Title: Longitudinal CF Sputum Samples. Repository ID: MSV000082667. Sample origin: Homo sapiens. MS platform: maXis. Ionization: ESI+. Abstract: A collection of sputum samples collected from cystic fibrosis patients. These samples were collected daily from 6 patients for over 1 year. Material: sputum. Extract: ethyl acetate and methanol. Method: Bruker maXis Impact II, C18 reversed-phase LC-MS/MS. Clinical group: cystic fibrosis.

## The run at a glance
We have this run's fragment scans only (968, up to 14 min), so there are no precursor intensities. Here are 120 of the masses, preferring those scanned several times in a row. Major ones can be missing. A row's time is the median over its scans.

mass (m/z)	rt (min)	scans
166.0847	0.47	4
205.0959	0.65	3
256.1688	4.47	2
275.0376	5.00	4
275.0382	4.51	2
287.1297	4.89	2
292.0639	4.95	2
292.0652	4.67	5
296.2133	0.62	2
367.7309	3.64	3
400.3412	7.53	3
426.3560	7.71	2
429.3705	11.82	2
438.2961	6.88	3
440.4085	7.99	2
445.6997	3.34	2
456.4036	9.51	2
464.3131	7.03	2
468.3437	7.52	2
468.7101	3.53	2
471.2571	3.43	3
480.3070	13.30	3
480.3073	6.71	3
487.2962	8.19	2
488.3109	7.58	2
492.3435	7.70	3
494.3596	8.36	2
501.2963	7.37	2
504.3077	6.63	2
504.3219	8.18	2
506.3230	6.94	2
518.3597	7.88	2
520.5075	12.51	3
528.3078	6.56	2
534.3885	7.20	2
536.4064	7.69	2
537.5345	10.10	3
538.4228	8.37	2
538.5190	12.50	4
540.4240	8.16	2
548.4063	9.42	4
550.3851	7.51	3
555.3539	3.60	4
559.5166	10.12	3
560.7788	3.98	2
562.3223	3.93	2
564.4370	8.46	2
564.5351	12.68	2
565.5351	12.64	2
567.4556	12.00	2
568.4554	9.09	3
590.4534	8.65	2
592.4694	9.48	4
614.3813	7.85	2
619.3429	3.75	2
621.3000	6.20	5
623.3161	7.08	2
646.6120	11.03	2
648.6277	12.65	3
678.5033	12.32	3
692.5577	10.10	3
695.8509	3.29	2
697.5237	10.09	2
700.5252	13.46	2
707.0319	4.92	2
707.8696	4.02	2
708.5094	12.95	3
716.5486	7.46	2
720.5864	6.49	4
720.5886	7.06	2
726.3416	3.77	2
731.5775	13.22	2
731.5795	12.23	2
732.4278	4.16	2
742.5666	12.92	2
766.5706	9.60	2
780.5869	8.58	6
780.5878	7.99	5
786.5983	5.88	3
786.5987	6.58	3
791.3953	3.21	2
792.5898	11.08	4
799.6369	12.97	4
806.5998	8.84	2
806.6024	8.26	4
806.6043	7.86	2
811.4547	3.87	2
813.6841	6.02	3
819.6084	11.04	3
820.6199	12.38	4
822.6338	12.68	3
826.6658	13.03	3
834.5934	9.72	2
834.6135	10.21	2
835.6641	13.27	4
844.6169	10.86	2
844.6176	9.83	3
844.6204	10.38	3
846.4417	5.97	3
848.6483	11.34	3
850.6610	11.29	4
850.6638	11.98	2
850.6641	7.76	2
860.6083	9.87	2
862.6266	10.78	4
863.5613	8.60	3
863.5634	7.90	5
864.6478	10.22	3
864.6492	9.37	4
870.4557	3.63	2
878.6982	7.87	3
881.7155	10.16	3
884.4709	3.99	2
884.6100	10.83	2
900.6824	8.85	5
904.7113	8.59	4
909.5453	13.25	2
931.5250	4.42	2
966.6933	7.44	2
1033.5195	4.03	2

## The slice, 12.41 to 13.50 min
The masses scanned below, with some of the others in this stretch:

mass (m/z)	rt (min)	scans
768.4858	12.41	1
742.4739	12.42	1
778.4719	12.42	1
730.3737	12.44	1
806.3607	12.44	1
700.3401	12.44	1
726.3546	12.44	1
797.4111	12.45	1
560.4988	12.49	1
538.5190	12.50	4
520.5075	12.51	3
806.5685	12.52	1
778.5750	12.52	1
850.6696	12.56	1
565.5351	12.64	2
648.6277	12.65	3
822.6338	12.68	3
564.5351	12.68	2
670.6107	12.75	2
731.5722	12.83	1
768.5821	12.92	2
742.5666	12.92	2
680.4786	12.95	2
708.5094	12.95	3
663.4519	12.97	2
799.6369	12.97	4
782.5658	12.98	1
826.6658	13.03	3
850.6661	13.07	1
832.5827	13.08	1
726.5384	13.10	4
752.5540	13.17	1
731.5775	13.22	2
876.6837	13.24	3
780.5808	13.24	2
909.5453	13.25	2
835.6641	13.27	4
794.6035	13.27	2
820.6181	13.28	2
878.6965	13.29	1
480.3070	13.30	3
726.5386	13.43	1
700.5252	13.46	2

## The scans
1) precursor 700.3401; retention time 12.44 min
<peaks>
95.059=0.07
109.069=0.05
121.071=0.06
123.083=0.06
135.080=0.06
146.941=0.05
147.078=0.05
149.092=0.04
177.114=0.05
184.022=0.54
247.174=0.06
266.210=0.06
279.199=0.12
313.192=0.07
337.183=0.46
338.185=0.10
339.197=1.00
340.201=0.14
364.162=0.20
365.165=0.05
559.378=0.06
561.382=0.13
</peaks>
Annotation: By mass alone: 135.080 C9H11O+, 95.059 C5H7N2+. Tentative formulas, best first: C36H49F2N5O5P+, score 0.15; C37H49ClF2N5O4+, score 0.14. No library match.

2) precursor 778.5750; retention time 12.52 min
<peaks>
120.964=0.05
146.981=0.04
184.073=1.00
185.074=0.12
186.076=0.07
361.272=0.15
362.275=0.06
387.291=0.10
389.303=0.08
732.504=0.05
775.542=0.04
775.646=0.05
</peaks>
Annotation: C45H81NO7P+; most likely C45H80NO7P as [M+H]+. No structure assigned. Likely class: Glycerophospholipids.
Peaks:
- 389.303 C25H41O3+
- 387.291 C28H37N+•
- 361.272 C23H37O3+

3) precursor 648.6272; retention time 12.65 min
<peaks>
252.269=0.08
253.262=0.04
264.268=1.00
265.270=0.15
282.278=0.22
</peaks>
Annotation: ceramide; Cer 18:1;O2/24:1; C42H81NO3; [M+H]+. Double-bond positions are not determined.
Peaks:
- 282.278 C18H36NO+
- 264.268 C18H34N+

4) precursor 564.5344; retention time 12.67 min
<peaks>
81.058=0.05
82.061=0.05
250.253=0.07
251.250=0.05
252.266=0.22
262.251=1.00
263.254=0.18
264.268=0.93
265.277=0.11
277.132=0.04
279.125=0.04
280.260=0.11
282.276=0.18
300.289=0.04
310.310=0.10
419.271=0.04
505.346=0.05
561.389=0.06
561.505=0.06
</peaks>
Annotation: ceramide; Cer 36:2;O2; C36H69NO3; [M+H]+.
Peaks:
- 300.289 C18H38NO2+
- 282.276 C18H36NO+
- 280.260 C18H34NO+
- 264.268 C18H34N+
- 262.251 C18H32N+
- 252.266 C17H34N+

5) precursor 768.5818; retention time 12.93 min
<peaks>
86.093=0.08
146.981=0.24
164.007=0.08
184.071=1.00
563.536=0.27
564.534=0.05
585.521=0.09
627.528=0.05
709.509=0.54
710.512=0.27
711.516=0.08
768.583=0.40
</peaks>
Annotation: Tentatively the lipid PC O-36:4 (C44H82NO7P, [M+H]+). This scan alone may not settle the call.
Peaks:
- 768.583 C44H83NO7P+ precursor
- 709.509 C41H74O7P+
- 627.528 C41H71O4+
- 585.521 C39H69O3+
- 563.536 C37H71O3+

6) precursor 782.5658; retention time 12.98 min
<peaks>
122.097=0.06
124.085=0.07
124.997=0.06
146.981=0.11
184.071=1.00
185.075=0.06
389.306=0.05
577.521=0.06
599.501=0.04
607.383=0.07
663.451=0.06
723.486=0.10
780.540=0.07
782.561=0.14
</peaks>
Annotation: Composition C42H82NNaO8P+; not identified further. Likely class: Glycerophospholipids. This scan alone may not settle the call.
Peaks:
- 782.561 C42H82NNaO8P+ precursor
- 723.486 C39H73NaO8P+
- 599.501 C39H67O4+
- 146.981 C2H5NaO4P+

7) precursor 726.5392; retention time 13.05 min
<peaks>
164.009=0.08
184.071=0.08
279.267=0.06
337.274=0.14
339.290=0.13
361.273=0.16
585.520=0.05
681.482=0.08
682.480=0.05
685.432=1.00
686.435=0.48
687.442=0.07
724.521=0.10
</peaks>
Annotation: Composition C41H77NO7P+; not identified further. This scan alone may not settle the call. Much of the strong signal is not assigned to this ion.

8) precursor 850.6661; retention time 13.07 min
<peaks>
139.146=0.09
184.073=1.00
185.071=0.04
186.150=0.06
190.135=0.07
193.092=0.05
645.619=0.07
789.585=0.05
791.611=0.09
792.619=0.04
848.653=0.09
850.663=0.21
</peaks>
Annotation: Level 3: PC O-42:5 | C50H92NO7P | [M+H]+. Sum composition; the individual chains are not resolved.
Peaks:
- 850.663 C50H93NO7P+ precursor
- 792.619 C47H87NO6P+
- 139.146 C10H19+

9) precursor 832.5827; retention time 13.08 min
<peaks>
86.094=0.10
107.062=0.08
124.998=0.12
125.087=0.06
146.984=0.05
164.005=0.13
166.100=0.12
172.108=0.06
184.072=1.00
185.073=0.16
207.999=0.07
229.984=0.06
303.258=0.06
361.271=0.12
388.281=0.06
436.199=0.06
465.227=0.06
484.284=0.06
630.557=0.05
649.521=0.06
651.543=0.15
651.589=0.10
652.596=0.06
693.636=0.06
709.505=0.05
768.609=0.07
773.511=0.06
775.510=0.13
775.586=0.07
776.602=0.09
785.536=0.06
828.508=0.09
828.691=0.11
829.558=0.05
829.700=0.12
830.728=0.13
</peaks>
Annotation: Lipid PC 40:7 (C48H82NO8P, [M+H]+); chains and positions are not fixed.
Peaks:
- 785.536 C47H78O7P+
- 775.510 C44H74NO8P+•
- 709.505 C41H74O7P+
- 652.596 C44H78NO2+
- 436.199 C26H31NO3P+
- 388.281 C24H38NO3+
- 361.271 C23H37O3+
- 229.984 C7H5NO6P+
- 207.999 C5H7NO6P+
- 124.998 C2H6O4P+

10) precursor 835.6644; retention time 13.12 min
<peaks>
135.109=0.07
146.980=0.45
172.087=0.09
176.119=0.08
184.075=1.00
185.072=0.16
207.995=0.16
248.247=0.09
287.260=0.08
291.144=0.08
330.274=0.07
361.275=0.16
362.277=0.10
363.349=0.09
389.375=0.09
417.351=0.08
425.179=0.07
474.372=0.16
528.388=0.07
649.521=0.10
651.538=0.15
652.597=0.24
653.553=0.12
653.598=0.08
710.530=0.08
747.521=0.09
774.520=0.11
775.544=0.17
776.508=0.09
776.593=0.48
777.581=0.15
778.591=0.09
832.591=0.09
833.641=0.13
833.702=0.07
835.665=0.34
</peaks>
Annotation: Tentatively the lipid SM 44:4;O3 (C49H93N2O7P, [M+H-H2O]+).
Peaks:
- 835.665 C49H92N2O6P+ precursor
- 777.581 C45H82N2O6P+
- 776.593 C46H83NO6P+
- 652.597 C44H78NO2+
- 649.521 C35H74N2O6P+
- 389.375 C27H49O+
- 362.277 C19H41NO3P+
- 330.274 C22H36NO+
- 291.144 C12H24N2O4P+

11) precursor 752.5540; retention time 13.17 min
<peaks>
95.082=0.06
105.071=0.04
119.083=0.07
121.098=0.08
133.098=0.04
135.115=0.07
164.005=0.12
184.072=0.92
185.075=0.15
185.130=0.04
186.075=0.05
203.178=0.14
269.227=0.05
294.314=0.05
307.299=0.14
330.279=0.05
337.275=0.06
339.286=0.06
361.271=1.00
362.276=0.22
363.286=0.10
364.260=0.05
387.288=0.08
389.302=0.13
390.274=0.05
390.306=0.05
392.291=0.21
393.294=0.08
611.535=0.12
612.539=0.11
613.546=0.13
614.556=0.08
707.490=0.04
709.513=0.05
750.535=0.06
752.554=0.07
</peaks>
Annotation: Composition C41H80NNaO7P+; not identified further. Likely class: Glycerophospholipids. Another ion of the same compound would help confirm this.
Peaks:
- 752.554 C41H80NNaO7P+ precursor
- 709.513 C39H75NaO7P+
- 707.490 C39H73NaO7P+
- 614.556 C37H77NO3P+
- 613.546 C39H74NaO3+
- 387.288 C25H39O3+
- 361.271 C23H37O3+
- 307.299 C21H39O+
- 294.314 C20H40N+
- 203.178 C15H23+
- 185.130 C14H17+
- 135.115 C10H15+
- 119.083 C9H11+

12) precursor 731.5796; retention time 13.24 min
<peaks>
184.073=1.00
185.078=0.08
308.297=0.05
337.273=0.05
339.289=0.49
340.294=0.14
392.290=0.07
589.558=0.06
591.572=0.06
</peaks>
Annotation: Tentative composition C41H81NO7P+. What was isolated is the M+1 isotope of that ion.

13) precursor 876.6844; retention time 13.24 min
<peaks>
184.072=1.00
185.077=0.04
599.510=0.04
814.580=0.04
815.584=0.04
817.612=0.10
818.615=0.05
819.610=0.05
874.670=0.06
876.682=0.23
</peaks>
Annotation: C52H95NO7P+; most likely C52H94NO7P as [M+H]+. No structure assigned.
Peaks:
- 876.682 C52H95NO7P+ precursor
- 599.510 C36H72O4P+

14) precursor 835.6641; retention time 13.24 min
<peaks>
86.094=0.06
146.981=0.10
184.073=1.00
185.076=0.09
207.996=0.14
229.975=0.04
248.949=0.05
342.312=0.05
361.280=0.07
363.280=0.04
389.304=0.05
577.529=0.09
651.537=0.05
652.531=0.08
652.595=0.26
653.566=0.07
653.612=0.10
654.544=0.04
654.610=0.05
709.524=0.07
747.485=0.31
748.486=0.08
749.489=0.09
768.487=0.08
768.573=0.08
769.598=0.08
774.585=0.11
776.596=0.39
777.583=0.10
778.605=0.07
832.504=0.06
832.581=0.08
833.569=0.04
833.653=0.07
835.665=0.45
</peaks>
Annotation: Tentatively the lipid SM 44:5;O2 (C49H91N2O6P, [M+H]+).
Peaks:
- 835.665 C49H92N2O6P+ precursor
- 778.605 C46H85NO6P+
- 777.583 C45H82N2O6P+
- 776.596 C47H85O6P+•
- 774.585 C47H83O6P+•
- 769.598 C47H82N2O4P+
- 709.524 C40H74N2O6P+
- 654.610 C44H80NO2+
- 652.595 C44H78NO2+
- 342.312 C24H40N+

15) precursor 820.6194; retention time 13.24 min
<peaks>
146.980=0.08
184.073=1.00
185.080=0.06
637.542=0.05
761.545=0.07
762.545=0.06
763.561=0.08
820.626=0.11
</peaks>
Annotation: Probably PC O-40:6, C48H86NO7P, as [M+H]+.
Peaks:
- 763.561 C45H80O7P+
- 761.545 C45H78O7P+
- 185.080 C9H13O4+

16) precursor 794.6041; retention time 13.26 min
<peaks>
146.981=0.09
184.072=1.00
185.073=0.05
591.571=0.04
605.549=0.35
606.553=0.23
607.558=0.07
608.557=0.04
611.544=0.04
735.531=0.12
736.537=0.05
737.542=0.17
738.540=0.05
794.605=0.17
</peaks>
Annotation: Tentative composition C44H86NNaO7P+. Likely class: Glycerophospholipids.
Peaks:
- 794.605 C44H86NNaO7P+ precursor
- 737.542 C41H79NaO7P+
- 146.981 C2H5NaO4P+

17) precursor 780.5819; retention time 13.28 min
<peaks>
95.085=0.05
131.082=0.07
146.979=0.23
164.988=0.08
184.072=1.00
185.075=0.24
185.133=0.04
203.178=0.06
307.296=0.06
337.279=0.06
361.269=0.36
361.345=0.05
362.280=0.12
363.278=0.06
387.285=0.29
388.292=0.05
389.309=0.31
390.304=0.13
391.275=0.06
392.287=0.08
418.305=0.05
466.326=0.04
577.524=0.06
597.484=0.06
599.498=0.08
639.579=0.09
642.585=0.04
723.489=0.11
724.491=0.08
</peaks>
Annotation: Tentative composition C45H83NO7P+.
Peaks:
- 639.579 C40H80O3P+
- 599.498 C39H67O4+
- 577.524 C34H74O4P+
- 466.326 C23H49NO6P+
- 392.287 C20H43NO4P+
- 388.292 C21H43NO3P+
- 387.285 C25H39O3+
- 361.345 C25H45O+
- 361.269 C23H37O3+
- 307.296 C21H39O+
- 203.178 C15H23+
- 95.085 C7H11+

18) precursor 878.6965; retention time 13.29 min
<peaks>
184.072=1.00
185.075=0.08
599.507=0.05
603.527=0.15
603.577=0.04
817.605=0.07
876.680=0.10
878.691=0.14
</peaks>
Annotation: C52H97NO7P+; most likely C52H96NO7P as [M+H]+. No structure assigned. Likely class: Glycerophospholipids.
Peaks:
- 878.691 C52H97NO7P+ precursor
- 603.527 C39H71O4+

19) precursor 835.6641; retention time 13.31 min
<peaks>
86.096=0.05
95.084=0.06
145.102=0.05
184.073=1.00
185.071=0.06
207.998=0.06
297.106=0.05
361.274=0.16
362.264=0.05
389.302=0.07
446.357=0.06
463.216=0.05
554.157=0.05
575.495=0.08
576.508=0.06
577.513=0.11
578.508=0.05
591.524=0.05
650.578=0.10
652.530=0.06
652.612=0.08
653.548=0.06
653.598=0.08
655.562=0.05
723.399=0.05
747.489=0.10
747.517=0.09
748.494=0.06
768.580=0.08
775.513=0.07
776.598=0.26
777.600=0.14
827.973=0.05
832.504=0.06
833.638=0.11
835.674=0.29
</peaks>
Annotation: C49H92N2O6P+; most likely C49H91N2O6P as [M+H]+. No structure assigned. Likely class: Sphingolipids.
Peaks:
- 777.600 C46H84NO6P+•
- 776.598 C47H85O6P+•
- 576.508 C33H71NO4P+
- 446.357 C28H48NO3+
- 389.302 C25H41O3+
- 362.264 C22H36NO3+
- 207.998 C5H7NO6P+
- 95.084 C7H11+
- 86.096 C5H12N+

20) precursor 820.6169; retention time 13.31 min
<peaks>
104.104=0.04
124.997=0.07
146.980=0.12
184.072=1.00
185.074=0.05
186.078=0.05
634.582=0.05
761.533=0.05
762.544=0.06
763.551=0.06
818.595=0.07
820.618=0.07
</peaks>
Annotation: C48H87NO7P+; most likely C48H86NO7P as [M+H]+. No structure assigned.
Peaks:
- 820.618 C48H87NO7P+ precursor
- 634.582 C37H81NO4P+

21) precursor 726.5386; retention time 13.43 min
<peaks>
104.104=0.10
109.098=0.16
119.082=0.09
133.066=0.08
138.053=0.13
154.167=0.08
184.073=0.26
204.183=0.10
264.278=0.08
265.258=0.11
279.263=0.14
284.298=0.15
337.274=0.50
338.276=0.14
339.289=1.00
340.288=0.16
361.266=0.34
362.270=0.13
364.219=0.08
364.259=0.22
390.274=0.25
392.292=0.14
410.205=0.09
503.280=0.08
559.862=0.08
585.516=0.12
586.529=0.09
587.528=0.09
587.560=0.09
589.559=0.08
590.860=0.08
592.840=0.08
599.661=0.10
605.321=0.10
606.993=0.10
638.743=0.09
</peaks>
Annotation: Tentative composition C41H77NO7P+. Likely class: Glycerophospholipids.
Peaks:
- 586.529 C35H73NO3P+
- 585.516 C39H69O3+
- 339.289 C24H37N+•
- 337.274 C24H35N+•
- 138.053 C7H8NO2+

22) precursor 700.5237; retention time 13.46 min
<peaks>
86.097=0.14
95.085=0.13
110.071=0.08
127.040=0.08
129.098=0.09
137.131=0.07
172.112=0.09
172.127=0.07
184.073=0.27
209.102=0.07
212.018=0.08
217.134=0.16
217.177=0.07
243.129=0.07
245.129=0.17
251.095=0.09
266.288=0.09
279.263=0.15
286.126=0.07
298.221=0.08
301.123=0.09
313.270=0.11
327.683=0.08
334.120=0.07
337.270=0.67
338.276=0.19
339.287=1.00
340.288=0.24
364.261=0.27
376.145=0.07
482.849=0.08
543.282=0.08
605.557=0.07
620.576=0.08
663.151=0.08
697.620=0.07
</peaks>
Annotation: Composition C39H75NO7P+; not identified further. Likely class: Glycerophospholipids.
Peaks:
- 339.287 C21H39O3+
- 337.270 C21H37O3+
- 313.270 C19H37O3+
- 217.177 C12H25O3+
- 137.131 C10H17+
- 95.085 C7H11+

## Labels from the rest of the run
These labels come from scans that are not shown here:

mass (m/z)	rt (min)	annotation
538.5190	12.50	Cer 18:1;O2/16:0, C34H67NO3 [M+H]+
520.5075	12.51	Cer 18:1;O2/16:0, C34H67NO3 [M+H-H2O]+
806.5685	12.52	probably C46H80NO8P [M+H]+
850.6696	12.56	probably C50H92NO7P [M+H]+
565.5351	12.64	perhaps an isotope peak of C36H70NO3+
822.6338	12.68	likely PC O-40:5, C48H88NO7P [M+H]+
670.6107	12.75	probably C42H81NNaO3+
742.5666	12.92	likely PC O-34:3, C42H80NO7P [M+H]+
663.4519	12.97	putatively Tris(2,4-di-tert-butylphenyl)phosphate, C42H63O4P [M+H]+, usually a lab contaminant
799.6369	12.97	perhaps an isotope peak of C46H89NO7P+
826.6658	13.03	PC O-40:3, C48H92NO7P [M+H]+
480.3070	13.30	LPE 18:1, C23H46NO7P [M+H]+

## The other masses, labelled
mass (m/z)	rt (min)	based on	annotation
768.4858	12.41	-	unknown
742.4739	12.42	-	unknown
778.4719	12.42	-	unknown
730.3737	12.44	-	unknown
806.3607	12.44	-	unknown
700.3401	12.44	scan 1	unknown
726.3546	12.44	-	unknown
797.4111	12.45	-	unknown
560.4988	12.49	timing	probably [M+Na]+ of the molecule that gives 538.5190 (Cer 18:1;O2/16:0)
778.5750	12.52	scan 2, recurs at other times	probably C45H80NO7P [M+H]+ (perhaps background, or a peak's tail)
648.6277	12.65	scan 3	Cer 18:1;O2/24:1, C42H81NO3 [M+H]+
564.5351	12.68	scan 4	Cer 36:2;O2, C36H69NO3 [M+H]+
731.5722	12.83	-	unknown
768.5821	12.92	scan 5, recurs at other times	tentatively PC O-36:4, C44H82NO7P [M+H]+ (perhaps background, or a peak's tail)
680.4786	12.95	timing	probably [M+NH4]+ of the molecule that gives 663.4519 (putatively Tris(2,4-di-tert-butylphenyl)phosphate), usually a lab contaminant
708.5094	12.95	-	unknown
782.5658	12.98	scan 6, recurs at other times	probably C42H82NNaO8P+ (perhaps background, or a peak's tail)
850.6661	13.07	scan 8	PC O-42:5, C50H92NO7P [M+H]+
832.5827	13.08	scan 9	PC 40:7, C48H82NO8P [M+H]+
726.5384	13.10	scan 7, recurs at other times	probably C41H77NO7P+ (the spectrum may be mixed) (perhaps background, or a peak's tail)
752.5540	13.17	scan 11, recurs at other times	probably C41H80NNaO7P+ (perhaps background, or a peak's tail)
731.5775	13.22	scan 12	perhaps an isotope peak of C41H81NO7P+
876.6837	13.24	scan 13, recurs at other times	probably C52H94NO7P [M+H]+ (perhaps background, or a peak's tail)
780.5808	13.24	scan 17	tentatively C45H83NO7P+
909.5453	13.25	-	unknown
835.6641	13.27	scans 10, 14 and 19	tentatively SM 44:4;O3, C49H93N2O7P [M+H-H2O]+
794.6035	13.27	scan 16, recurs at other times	tentatively C44H86NNaO7P+ (perhaps background, or a peak's tail)
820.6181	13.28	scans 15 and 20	likely PC O-40:6, C48H86NO7P [M+H]+
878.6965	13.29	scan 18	probably C52H96NO7P [M+H]+
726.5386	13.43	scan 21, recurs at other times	tentatively C41H77NO7P+ (perhaps background, or a peak's tail)
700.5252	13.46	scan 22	C39H75NO7P+

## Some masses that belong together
- At 12.50 min, 2 masses probably come from one molecule, Cer 18:1;O2/16:0 (C34H67NO3): 538.5190 [M+H]+ and 560.4988 [M+Na]+.
- At 12.97 min, 2 masses probably come from one molecule, putatively Tris(2,4-di-tert-butylphenyl)phosphate (C42H63O4P), usually a lab contaminant: 663.4519 [M+H]+ and 680.4786 [M+NH4]+.